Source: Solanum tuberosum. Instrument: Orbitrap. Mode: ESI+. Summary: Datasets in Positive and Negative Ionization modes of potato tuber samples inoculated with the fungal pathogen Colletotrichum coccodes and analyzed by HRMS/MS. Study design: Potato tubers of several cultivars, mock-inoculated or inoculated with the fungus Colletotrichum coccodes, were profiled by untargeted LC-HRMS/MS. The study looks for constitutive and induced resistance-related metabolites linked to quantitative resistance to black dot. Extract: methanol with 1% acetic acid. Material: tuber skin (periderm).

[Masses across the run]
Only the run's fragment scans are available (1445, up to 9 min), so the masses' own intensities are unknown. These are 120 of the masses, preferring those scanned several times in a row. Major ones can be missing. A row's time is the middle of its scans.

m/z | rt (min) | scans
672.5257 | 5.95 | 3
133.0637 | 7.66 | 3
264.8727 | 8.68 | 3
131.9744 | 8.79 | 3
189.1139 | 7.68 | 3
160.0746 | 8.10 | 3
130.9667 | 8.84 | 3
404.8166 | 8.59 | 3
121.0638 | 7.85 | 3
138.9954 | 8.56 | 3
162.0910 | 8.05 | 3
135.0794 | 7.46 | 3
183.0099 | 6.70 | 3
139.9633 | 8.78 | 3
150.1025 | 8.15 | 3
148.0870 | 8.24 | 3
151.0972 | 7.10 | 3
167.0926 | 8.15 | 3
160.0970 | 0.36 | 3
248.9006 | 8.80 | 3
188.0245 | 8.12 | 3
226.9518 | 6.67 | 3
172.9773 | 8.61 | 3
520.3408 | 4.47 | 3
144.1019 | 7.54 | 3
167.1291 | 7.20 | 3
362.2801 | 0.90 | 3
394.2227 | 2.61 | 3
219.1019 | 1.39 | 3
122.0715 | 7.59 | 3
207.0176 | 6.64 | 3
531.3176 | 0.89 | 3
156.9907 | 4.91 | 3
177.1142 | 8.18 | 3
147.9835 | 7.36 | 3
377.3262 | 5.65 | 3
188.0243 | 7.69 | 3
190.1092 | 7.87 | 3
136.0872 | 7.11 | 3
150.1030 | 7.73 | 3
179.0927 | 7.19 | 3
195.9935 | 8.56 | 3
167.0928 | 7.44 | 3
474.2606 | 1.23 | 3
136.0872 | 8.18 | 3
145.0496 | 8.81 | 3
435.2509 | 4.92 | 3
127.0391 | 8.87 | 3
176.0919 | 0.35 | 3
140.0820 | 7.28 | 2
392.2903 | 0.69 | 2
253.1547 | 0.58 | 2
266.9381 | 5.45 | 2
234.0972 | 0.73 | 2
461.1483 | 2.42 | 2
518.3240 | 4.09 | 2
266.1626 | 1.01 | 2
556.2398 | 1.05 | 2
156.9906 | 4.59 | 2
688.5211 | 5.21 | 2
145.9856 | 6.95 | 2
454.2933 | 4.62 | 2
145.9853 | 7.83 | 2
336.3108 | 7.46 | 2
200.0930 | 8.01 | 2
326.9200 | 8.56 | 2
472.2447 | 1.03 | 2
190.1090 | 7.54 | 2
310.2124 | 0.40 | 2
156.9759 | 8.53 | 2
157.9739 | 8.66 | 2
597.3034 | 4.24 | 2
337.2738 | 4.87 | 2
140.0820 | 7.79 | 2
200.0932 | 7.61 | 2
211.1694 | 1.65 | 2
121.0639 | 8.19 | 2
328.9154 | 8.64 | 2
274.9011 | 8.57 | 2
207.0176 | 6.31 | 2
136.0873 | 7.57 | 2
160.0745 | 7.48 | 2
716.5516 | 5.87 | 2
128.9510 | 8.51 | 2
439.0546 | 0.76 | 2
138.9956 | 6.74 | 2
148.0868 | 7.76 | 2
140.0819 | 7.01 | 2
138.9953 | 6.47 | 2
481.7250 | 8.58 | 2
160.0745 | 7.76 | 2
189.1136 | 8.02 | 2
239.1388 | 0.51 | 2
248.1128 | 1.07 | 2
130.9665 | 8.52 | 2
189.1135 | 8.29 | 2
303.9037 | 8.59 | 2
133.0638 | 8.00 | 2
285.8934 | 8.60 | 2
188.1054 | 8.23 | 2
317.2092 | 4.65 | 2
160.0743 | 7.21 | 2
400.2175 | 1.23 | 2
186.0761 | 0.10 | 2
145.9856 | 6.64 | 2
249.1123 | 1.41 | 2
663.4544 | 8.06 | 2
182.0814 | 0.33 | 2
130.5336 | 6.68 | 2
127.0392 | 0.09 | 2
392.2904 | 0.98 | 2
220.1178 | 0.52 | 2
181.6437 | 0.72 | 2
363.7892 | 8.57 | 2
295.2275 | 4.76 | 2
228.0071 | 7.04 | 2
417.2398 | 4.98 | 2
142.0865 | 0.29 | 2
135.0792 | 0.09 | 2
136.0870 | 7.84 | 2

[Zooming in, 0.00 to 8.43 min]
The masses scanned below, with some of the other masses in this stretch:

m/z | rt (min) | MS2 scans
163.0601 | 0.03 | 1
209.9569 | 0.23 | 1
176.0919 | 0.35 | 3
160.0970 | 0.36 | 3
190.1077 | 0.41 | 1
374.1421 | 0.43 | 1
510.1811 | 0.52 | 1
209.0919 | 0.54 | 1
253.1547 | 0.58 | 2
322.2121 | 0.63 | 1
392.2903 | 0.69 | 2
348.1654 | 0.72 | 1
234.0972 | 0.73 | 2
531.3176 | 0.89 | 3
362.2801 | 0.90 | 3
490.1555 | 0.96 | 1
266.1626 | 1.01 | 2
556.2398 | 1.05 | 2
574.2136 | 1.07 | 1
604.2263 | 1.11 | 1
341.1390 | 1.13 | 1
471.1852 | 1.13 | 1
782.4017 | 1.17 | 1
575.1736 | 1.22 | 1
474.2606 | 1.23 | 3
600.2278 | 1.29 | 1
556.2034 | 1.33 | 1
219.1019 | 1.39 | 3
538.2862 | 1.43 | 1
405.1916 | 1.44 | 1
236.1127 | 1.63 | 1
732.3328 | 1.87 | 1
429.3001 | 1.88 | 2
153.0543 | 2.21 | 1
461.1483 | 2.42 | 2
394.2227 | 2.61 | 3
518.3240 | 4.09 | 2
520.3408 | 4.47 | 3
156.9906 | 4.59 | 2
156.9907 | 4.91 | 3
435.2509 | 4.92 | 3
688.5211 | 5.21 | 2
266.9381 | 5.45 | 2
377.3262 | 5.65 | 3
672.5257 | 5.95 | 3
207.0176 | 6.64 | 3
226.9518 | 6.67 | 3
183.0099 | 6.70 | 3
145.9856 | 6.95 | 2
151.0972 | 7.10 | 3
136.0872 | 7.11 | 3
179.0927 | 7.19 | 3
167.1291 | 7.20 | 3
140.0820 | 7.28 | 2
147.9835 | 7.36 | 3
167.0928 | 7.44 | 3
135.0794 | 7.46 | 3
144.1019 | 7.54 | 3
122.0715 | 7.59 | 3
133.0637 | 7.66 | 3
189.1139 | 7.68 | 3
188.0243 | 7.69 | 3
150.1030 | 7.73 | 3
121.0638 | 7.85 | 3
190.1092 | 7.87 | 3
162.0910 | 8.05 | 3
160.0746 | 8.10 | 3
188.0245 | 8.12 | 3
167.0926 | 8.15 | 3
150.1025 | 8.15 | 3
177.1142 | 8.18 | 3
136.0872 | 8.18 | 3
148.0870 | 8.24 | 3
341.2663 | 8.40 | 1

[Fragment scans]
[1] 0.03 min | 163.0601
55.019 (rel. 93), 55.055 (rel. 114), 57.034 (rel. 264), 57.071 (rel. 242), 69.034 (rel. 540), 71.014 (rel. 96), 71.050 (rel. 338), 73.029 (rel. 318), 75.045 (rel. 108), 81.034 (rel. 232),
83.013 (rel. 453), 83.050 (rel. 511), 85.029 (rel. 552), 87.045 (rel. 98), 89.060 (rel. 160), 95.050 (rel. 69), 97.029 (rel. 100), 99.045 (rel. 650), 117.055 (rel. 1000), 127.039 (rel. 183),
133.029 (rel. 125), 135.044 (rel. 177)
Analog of Glucono-1,5-lactone (O=C1OC(CO)C(O)C(O)C1O); mass difference -15.9949, -O. Ion C6H11O5+, neutral C6H10O5. The link is tentative.
Peak formulas, by exact mass:
m/z 55.019 C3H3O+
m/z 55.055 C4H7+
m/z 57.034 C3H5O+
m/z 57.071 C4H9+
m/z 69.034 C4H5O+ (loss of C2H6O4)
m/z 71.014 C3H3O2+ (loss of C3H8O3)
m/z 71.050 C4H7O+ (loss of C2H4O4)
m/z 73.029 C3H5O2+ (loss of C3H6O3)
m/z 75.045 C3H7O2+ (loss of C3H4O3)
m/z 81.034 C5H5O+
m/z 83.013 C4H3O2+
m/z 83.050 C5H7O+ (loss of CH4O4)
m/z 85.029 C4H5O2+ (loss of C2H6O3)
m/z 87.045 C4H7O2+ (loss of C2H4O3)
m/z 97.029 C5H5O2+
m/z 99.045 C5H7O2+ (loss of CH2O2 + H2O)
m/z 117.055 C5H9O3+ (loss of CH2O2)
m/z 127.039 C6H7O3+ (loss of 2 H2O)

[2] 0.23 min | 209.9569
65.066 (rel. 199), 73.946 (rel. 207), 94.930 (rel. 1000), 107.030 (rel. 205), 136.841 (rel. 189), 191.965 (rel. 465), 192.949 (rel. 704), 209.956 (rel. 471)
Likely inorganic or metal-containing ion. Estimated probability 0.65.

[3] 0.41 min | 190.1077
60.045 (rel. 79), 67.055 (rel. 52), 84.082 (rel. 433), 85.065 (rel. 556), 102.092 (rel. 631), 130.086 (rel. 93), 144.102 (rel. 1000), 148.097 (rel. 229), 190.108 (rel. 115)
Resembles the [M+H]+ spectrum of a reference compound (CC(=O)NNC(CC(C)C)C(=O)O, m/z 189.1234); the precursor differs by +O -HN. That gives C8H15NO4 ([M+H]+). The scaffold is a hypothesis.
Peak formulas, by exact mass:
m/z 60.045 C2H6NO+
m/z 84.082 C5H10N+
m/z 85.065 C5H9O+
m/z 102.092 C5H12NO+ (loss of C3H4O3)
m/z 144.102 C7H14NO2+ (loss of CH2O2)
m/z 148.097 C6H14NO3+ (loss of C2H2O)
m/z 190.108 precursor

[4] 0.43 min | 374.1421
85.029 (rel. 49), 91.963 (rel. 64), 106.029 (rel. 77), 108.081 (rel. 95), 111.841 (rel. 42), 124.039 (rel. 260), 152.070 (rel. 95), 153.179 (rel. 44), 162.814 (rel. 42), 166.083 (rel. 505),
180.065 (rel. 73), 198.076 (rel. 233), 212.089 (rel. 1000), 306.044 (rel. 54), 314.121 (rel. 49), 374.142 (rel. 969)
Neutral losses: C6H10O5 to 212.089. Ranked ion formulas (unconfirmed): C14H25NNaO9+ 0.66. If right, neutral C14H25NO9, [M+Na]+. Under C14H25NNaO9+: assigned product ions: 314.121 C12H21NNaO7+, 212.089 C8H15NNaO4+, 198.076 C9H12NO4+, 166.083 C7H13NNaO2+, 152.070 C8H10NO2+, 124.039 C6H6NO2+, 108.081 C7H10N+, 106.029 C6H4NO+, 85.029 C4H5O2+.

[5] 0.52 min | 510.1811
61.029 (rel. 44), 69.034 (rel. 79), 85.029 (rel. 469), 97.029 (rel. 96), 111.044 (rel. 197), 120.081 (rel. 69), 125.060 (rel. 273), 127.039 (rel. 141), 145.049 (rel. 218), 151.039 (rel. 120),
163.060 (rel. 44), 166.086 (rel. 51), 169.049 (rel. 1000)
C20H32NO14+; most likely C20H28O14 as [M+NH4]+. No structure assigned. Estimated probability 0.95.
Peak formulas, by exact mass:
m/z 61.029 C2H5O2+
m/z 69.034 C4H5O+
m/z 85.029 C4H5O2+
m/z 97.029 C5H5O2+
m/z 111.044 C6H7O2+
m/z 125.060 C7H9O2+
m/z 127.039 C6H7O3+
m/z 145.049 C6H9O4+
m/z 151.039 C8H7O3+
m/z 163.060 C6H11O5+
m/z 166.086 C9H12NO2+
m/z 169.049 C8H9O4+

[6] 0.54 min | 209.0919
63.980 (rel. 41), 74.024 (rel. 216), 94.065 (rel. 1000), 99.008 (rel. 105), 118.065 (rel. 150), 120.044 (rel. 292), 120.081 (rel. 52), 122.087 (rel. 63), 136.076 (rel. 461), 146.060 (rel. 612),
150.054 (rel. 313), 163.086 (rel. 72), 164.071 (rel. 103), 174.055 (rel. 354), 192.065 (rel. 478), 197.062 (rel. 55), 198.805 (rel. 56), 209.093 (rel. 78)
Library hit: Kynurenine; C10H12N2O3; [M+H]+; Nc1ccccc1C(=O)CC(N)C(=O)O.
Peak formulas, by exact mass:
m/z 74.024 C2H4NO2+
m/z 94.065 C6H8N+ from *c1ccccc1N
m/z 99.008 C4H3O3+
m/z 118.065 C8H8N+ (loss of C2H5NO3)
m/z 120.044 C7H6NO+ from *C(=O)c1ccccc1N
m/z 136.076 C8H10NO+ from *CC(=O)c1ccccc1N
m/z 146.060 C9H8NO+ (loss of CH5NO2)
m/z 150.054 C8H8NO2+ (loss of C2H5NO)
m/z 163.086 C9H11N2O+ (loss of CH2O2)
m/z 164.071 C9H10NO2+ (loss of CH3NO)
m/z 174.055 C10H8NO2+ (loss of H2O + NH3)
m/z 192.065 C10H10NO3+ (loss of NH3)
m/z 209.093 precursor

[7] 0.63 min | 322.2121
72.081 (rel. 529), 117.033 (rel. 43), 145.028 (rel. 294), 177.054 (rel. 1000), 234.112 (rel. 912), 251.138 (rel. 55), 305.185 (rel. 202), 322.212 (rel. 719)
C17H28N3O3+; most likely C17H27N3O3 as [M+H]+. No structure assigned. Estimated probability 1.00.
Chance of each structure for C17H27N3O3 [M+H]+:
COc1cc(C=CC(=O)NCCCNCCCCN)ccc1O (in silico) (18%)
COc1cc(C=CC(=O)NCCCCNCCCN)ccc1O (16%)
other (66%)
Peak formulas, by exact mass:
m/z 72.081 C4H10N+
m/z 117.033 C8H5O+
m/z 145.028 C9H5O2+
m/z 177.054 C10H9O3+
m/z 234.112 C13H16NO3+ (loss of C4H12N2)
m/z 251.138 C13H19N2O3+ (loss of C4H9N)
m/z 322.212 precursor

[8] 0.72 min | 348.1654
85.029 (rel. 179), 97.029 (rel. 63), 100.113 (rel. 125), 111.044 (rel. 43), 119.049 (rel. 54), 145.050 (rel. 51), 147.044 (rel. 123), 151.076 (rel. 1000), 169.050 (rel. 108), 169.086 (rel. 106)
Composition C15H26NO8+; not identified further. Estimated probability 1.00.
Peak formulas, by exact mass:
m/z 85.029 C4H5O2+
m/z 97.029 C5H5O2+
m/z 111.044 C6H7O2+
m/z 119.049 C8H7O+
m/z 145.050 C6H9O4+
m/z 147.044 C9H7O2+
m/z 151.076 C9H11O2+
m/z 169.050 C8H9O4+
m/z 169.086 C9H13O3+

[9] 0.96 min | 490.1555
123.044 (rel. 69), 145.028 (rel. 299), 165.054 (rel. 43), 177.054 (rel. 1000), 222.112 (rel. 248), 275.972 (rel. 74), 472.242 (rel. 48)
Composition C20H28NO13+; not identified further. Estimated probability 0.97.
Peak formulas, by exact mass:
m/z 123.044 C7H7O2+
m/z 145.028 C9H5O2+
m/z 165.054 C9H9O3+
m/z 177.054 C10H9O3+
m/z 222.112 C12H16NO3+

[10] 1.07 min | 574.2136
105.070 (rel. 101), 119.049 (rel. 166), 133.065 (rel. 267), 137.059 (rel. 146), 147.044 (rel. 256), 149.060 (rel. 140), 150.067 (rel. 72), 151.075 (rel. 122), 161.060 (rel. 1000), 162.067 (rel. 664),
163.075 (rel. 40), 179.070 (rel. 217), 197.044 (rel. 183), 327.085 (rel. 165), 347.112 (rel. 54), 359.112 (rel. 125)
C25H36NO14+; most likely C25H32O14 as [M+NH4]+. No structure assigned. Estimated probability 0.98.
Peak formulas, by exact mass:
m/z 105.070 C8H9+
m/z 119.049 C8H7O+
m/z 133.065 C9H9O+
m/z 137.059 C8H9O2+
m/z 147.044 C9H7O2+
m/z 149.060 C9H9O2+
m/z 151.075 C9H11O2+
m/z 161.060 C10H9O2+
m/z 162.067 C10H10O2+•
m/z 163.075 C10H11O2+
m/z 179.070 C10H11O3+
m/z 197.044 C9H9O5+
m/z 347.112 C18H19O7+

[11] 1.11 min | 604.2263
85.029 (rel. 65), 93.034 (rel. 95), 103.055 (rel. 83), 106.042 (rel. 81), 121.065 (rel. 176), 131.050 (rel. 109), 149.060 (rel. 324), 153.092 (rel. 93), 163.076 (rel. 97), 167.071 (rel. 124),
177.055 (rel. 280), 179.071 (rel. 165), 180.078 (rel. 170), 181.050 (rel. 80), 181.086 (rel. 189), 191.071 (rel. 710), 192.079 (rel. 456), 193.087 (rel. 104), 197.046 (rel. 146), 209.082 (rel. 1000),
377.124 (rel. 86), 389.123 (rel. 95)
C26H38NO15+; most likely C26H34O15 as [M+NH4]+. No structure assigned. Estimated probability 0.98.
Peak formulas, by exact mass:
m/z 85.029 C4H5O2+
m/z 93.034 C6H5O+
m/z 103.055 C8H7+
m/z 121.065 C8H9O+
m/z 131.050 C9H7O+
m/z 149.060 C9H9O2+
m/z 153.092 C9H13O2+
m/z 163.076 C10H11O2+
m/z 167.071 C9H11O3+
m/z 177.055 C10H9O3+
m/z 179.071 C10H11O3+
m/z 180.078 C10H12O3+•
m/z 181.050 C9H9O4+
m/z 181.086 C10H13O3+
m/z 191.071 C11H11O3+
m/z 192.079 C11H12O3+•
m/z 193.087 C11H13O3+
m/z 197.046 C9H9O5+
m/z 209.082 C11H13O4+
m/z 377.124 C19H21O8+

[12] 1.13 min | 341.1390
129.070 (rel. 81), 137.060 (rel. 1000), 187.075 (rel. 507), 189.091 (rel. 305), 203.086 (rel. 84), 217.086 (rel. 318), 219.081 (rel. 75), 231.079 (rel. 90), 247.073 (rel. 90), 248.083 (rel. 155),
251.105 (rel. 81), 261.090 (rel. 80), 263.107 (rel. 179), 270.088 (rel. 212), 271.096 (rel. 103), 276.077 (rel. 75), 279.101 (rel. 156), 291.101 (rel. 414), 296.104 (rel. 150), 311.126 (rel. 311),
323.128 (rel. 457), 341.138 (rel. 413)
Composition C20H21O5+; not identified further. Estimated probability 1.00.
Peak formulas, by exact mass:
m/z 129.070 C10H9+
m/z 137.060 C8H9O2+
m/z 187.075 C12H11O2+
m/z 189.091 C12H13O2+
m/z 203.086 C16H11+
m/z 217.086 C13H13O3+
m/z 219.081 C16H11O+
m/z 248.083 C17H12O2+•
m/z 263.107 C18H15O2+ (loss of C2H6O3)
m/z 270.088 C16H14O4+•
m/z 271.096 C16H15O4+ (loss of C4H6O)
m/z 279.101 C18H15O3+ (loss of C2H6O2)
m/z 291.101 C19H15O3+
m/z 296.104 C18H16O4+•
m/z 323.128 C20H19O4+ (loss of H2O)
m/z 341.138 precursor

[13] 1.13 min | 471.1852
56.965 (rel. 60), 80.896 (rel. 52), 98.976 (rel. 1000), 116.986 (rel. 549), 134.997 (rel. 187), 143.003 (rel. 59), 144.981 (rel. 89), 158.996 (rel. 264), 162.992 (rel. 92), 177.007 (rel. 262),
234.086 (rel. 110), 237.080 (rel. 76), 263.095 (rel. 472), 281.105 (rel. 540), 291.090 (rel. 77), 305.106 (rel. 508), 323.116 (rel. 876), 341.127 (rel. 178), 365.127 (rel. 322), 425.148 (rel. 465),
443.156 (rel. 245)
Best ion formula, uncertain: C20H32NaO11+. A better scan would help confirm this. Some main peaks are unassigned, so the spectrum may be mixed.

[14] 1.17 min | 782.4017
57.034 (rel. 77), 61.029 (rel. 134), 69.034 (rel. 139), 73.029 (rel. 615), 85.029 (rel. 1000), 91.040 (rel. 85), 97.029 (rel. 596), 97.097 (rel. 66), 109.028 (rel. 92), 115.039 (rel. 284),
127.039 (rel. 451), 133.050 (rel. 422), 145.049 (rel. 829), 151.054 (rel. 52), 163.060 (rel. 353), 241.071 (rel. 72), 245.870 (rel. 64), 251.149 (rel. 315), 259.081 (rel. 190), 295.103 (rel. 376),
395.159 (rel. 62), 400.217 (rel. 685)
C32H64NO20+; most likely C16H30O10 as [2M+NH4]+. No structure assigned. Another ion of the same compound would help confirm this. Estimated probability 0.90.
Peak formulas, by exact mass:
m/z 57.034 C3H5O+
m/z 61.029 C2H5O2+
m/z 69.034 C4H5O+
m/z 73.029 C3H5O2+
m/z 85.029 C4H5O2+
m/z 91.040 C3H7O3+
m/z 97.029 C5H5O2+
m/z 109.028 C6H5O2+
m/z 115.039 C5H7O3+
m/z 127.039 C6H7O3+
m/z 133.050 C5H9O4+
m/z 145.049 C6H9O4+
m/z 151.054 C12H7+
m/z 163.060 C6H11O5+
m/z 241.071 C11H13O6+
m/z 251.149 C11H23O6+
m/z 259.081 C11H15O7+
m/z 295.103 C11H19O9+
m/z 400.217 C16H34NO10+

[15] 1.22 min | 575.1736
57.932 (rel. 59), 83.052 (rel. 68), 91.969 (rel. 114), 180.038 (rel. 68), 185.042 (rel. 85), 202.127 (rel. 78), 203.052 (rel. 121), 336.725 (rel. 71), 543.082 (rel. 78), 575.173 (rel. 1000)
Best ion formula, uncertain: C26H32NaO13+.

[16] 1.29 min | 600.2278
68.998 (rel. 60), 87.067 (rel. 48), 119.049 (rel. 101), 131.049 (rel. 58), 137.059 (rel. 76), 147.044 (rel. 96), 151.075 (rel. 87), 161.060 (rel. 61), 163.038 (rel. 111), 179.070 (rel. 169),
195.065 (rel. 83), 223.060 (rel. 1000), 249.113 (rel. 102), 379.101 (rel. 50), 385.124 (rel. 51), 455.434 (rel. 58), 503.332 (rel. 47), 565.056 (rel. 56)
C27H38NO14+; most likely C27H34O14 as [M+NH4]+. No structure assigned. Estimated probability 0.96.
Peak formulas, by exact mass:
m/z 68.998 C3HO2+
m/z 119.049 C8H7O+
m/z 131.049 C9H7O+
m/z 137.059 C8H9O2+
m/z 147.044 C9H7O2+
m/z 151.075 C9H11O2+
m/z 161.060 C10H9O2+
m/z 163.038 C9H7O3+
m/z 179.070 C10H11O3+
m/z 195.065 C10H11O4+
m/z 223.060 C11H11O5+
m/z 249.113 C14H17O4+

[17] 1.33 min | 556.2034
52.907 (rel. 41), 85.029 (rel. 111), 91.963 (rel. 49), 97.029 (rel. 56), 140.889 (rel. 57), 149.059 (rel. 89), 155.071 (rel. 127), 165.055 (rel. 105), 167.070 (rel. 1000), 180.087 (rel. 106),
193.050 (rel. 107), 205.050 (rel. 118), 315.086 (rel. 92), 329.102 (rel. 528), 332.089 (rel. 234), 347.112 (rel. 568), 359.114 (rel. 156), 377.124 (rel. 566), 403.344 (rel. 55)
C25H34NO13+; most likely C25H30O13 as [M+NH4]+. No structure assigned. Estimated probability 0.99.
Peak formulas, by exact mass:
m/z 85.029 C4H5O2+
m/z 97.029 C5H5O2+
m/z 149.059 C9H9O2+
m/z 155.071 C8H11O3+
m/z 165.055 C9H9O3+
m/z 167.070 C9H11O3+
m/z 180.087 C6H14NO5+
m/z 193.050 C10H9O4+
m/z 205.050 C11H9O4+
m/z 315.086 C17H15O6+
m/z 329.102 C18H17O6+
m/z 332.089 C17H16O7+•
m/z 347.112 C18H19O7+
m/z 359.114 C19H19O7+
m/z 377.124 C19H21O8+

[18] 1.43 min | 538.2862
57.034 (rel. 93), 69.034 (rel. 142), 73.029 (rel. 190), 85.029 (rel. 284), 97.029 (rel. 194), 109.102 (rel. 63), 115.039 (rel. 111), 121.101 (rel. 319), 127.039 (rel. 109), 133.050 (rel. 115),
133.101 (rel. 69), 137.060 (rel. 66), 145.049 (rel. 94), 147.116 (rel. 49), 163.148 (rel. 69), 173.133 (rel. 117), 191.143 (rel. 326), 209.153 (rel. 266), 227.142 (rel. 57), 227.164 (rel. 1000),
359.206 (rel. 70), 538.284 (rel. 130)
C24H44NO12+; most likely C24H40O12 as [M+NH4]+. No structure assigned. Estimated probability 0.97.
Peak formulas, by exact mass:
m/z 57.034 C3H5O+
m/z 69.034 C4H5O+
m/z 73.029 C3H5O2+
m/z 85.029 C4H5O2+
m/z 97.029 C5H5O2+
m/z 109.102 C8H13+
m/z 115.039 C5H7O3+
m/z 121.101 C9H13+
m/z 127.039 C6H7O3+
m/z 133.050 C5H9O4+
m/z 133.101 C10H13+
m/z 137.060 C8H9O2+
m/z 145.049 C6H9O4+
m/z 147.116 C11H15+
m/z 163.148 C12H19+
m/z 173.133 C13H17+
m/z 191.143 C13H19O+
m/z 209.153 C13H21O2+
m/z 227.164 C13H23O3+
m/z 359.206 C18H31O7+
m/z 538.284 precursor

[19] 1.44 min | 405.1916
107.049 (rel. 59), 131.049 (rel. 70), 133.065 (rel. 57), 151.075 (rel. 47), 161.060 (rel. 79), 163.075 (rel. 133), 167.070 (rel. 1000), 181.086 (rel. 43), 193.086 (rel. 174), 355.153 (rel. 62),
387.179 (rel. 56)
Composition C22H29O7+; not identified further. Estimated probability 1.00.
Peak formulas, by exact mass:
m/z 107.049 C7H7O+
m/z 131.049 C9H7O+
m/z 133.065 C9H9O+
m/z 161.060 C10H9O2+
m/z 163.075 C10H11O2+
m/z 167.070 C9H11O3+
m/z 181.086 C10H13O3+
m/z 193.086 C11H13O3+
m/z 387.179 C22H27O6+ (loss of H2O)

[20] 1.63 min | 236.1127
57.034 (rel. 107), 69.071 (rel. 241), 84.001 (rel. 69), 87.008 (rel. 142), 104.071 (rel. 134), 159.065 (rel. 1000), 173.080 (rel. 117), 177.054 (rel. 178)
C9H18NO6+; most likely C9H14O6 as [M+NH4]+. No structure assigned. Estimated probability 0.95.
Peak formulas, by exact mass:
m/z 57.034 C3H5O+
m/z 69.071 C5H9+
m/z 87.008 C3H3O3+
m/z 159.065 C7H11O4+ (loss of C2H7NO2)

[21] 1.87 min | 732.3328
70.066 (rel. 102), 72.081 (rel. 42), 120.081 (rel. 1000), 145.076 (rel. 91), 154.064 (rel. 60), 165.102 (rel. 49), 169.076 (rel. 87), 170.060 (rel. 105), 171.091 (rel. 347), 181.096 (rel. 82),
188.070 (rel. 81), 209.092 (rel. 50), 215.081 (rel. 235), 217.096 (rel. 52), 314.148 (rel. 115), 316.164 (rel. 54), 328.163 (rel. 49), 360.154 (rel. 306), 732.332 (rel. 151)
Level 4: C38H43F2N7O6 | [M+H]+.
Peak formulas, by exact mass:
m/z 70.066 C4H8N+
m/z 72.081 C4H10N+
m/z 120.081 C8H10N+
m/z 145.076 C9H9N2+
m/z 169.076 C11H9N2+
m/z 171.091 C6H10FN5+•
m/z 209.092 C10H13N2O3+
m/z 732.332 precursor

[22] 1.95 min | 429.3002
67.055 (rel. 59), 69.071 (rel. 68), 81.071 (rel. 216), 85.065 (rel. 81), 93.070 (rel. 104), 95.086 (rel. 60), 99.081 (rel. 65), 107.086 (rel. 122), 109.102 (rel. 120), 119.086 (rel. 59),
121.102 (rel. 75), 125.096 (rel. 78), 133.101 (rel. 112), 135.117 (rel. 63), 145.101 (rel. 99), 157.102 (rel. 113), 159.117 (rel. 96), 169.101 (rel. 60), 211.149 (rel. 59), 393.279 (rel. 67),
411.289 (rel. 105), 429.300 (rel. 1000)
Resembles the [M+H]+ spectrum of 9-acetyl-17-hydroxy-10,14-dimethyl-20-oxahexacyclo[11.9.0.0<2,10>.0<4,9>.0<14, 19>.0<19,21>]docosane (CC(=O)C12CCCCC1CC1C3CC4OC45CC(O)CCC5(C)C3CCC12C, m/z 387.2894); the precursor differs by +C2H2O. That gives C27H40O4 ([M+H]+). Treat the relationship as a lead only.
Peak formulas, by exact mass:
m/z 67.055 C5H7+
m/z 81.071 C6H9+
m/z 93.070 C7H9+
m/z 95.086 C7H11+
m/z 107.086 C8H11+
m/z 109.102 C8H13+
m/z 119.086 C9H11+
m/z 121.102 C9H13+
m/z 133.101 C10H13+
m/z 135.117 C10H15+
m/z 145.101 C11H13+
m/z 157.102 C12H13+
m/z 159.117 C12H15+
m/z 211.149 C16H19+
m/z 393.279 C27H37O2+ (loss of 2 H2O)
m/z 411.289 C27H39O3+ (loss of H2O)
m/z 429.300 precursor

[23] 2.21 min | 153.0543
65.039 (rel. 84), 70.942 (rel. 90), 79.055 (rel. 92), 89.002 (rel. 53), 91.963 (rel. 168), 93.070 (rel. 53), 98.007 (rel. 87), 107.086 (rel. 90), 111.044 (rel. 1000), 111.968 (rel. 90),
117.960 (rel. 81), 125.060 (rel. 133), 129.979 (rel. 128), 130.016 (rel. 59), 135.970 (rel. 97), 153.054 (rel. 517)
Composition C8H9O3+; not identified further. Estimated probability 1.00.
Chance of each structure for C8H8O3 [M+H]+:
Vanillin, COc1cc(C=O)ccc1O (11%)
other (89%)
Peak formulas, by exact mass:
m/z 65.039 C5H5+ (loss of C3H4O3)
m/z 79.055 C6H7+ (loss of C2H2O3)
m/z 111.044 C6H7O2+ (loss of C2H2O)
m/z 125.060 C7H9O2+ (loss of CO)
m/z 153.054 precursor

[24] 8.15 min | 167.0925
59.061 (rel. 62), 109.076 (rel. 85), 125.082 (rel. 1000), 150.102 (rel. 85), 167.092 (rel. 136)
C7H11N4O+; most likely C7H10N4O as [M+H]+. No structure assigned. Estimated probability 0.90.
Chance of each structure for C7H10N4O [M+H]+:
CC(=O)Nc1nc(C)nc(C)n1 (in silico) (9%)
CC(=O)Nc1nnc(C)c(C)n1 (in silico) (5%)
N-(4-amino-2-methylpyrimidin-5-yl)acetamide, CC(=O)Nc1cnc(C)nc1N (4%)
other (82%)
Peak formulas, by exact mass:
m/z 59.061 C2H7N2+
m/z 109.076 C6H9N2+ (loss of CH2N2O)
m/z 125.082 C5H9N4+ (loss of C2H2O)
m/z 167.092 precursor

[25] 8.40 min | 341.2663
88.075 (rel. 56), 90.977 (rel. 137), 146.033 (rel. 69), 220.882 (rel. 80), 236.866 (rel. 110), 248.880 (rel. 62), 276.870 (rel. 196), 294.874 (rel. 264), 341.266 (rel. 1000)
Best ion formula, uncertain: C18H38NaO4+. Another ion of the same compound would help confirm this.

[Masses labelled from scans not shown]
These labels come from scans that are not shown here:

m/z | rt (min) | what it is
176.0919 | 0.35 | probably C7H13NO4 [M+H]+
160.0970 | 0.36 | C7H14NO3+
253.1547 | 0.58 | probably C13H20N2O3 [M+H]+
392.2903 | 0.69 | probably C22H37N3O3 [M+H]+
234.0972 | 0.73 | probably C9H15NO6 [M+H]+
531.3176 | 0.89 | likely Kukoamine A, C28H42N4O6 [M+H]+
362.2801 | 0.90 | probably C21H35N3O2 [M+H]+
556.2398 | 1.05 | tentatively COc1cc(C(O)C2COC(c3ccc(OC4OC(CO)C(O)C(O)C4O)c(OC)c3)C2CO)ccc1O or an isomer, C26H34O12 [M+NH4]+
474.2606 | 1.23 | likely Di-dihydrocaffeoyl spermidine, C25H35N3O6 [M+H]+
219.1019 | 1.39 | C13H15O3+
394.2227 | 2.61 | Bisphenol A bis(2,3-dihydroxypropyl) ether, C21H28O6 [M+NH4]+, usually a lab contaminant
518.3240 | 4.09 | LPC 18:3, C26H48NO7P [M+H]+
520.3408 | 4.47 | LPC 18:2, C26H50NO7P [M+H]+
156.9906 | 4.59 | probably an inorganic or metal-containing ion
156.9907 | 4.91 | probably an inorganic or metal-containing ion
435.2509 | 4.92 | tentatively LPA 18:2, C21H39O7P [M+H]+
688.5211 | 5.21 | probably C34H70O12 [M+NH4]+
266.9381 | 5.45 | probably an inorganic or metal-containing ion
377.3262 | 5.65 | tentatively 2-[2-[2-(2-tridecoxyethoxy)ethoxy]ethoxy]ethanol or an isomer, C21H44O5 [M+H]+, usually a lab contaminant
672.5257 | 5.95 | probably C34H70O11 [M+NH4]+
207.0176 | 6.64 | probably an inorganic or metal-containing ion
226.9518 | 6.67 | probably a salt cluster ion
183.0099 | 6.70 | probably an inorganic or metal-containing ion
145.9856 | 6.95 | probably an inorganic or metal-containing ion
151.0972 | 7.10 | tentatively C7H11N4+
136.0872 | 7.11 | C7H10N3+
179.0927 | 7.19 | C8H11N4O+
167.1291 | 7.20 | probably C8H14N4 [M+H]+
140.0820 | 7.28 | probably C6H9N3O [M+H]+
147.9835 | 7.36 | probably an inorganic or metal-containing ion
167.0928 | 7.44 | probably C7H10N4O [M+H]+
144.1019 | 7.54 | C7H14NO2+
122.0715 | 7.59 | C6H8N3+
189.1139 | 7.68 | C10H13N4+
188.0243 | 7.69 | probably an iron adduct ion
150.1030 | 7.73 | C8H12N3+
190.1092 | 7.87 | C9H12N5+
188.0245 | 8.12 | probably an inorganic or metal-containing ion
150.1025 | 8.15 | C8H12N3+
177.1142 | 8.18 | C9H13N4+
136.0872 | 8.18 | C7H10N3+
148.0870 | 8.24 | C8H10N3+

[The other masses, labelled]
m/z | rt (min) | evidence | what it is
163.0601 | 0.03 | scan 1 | C6H11O5+
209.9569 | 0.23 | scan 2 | probably an inorganic or metal-containing ion
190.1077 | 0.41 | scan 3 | probably C8H15NO4 [M+H]+
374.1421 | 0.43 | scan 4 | unlabelled
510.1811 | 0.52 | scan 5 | probably C20H28O14 [M+NH4]+
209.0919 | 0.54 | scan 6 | putatively Kynurenine, C10H12N2O3 [M+H]+
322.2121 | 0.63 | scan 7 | probably C17H27N3O3 [M+H]+
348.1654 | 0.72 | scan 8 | C15H26NO8+
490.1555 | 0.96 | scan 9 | C20H28NO13+
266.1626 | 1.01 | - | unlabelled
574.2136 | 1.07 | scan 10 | probably C25H32O14 [M+NH4]+
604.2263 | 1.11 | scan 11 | probably C26H34O15 [M+NH4]+
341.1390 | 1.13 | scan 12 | C20H21O5+
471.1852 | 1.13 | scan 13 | tentatively C20H32NaO11+ (the spectrum may be mixed)
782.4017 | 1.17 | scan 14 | probably C16H30O10 [2M+NH4]+
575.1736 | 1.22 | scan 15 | tentatively C26H32NaO13+
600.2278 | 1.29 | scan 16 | probably C27H34O14 [M+NH4]+
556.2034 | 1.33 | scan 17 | probably C25H30O13 [M+NH4]+
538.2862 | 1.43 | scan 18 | probably C24H40O12 [M+NH4]+
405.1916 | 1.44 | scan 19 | C22H29O7+
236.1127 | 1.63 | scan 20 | probably C9H14O6 [M+NH4]+
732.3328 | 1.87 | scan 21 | probably C38H43F2N7O6 [M+H]+
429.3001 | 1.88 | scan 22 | probably C27H40O4 [M+H]+
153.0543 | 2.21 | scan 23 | C8H9O3+
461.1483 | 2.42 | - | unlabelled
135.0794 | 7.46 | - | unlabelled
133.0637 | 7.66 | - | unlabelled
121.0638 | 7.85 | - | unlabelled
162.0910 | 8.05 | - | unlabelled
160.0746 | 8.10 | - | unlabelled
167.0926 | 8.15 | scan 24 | probably C7H10N4O [M+H]+
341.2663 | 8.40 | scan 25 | tentatively C18H38NaO4+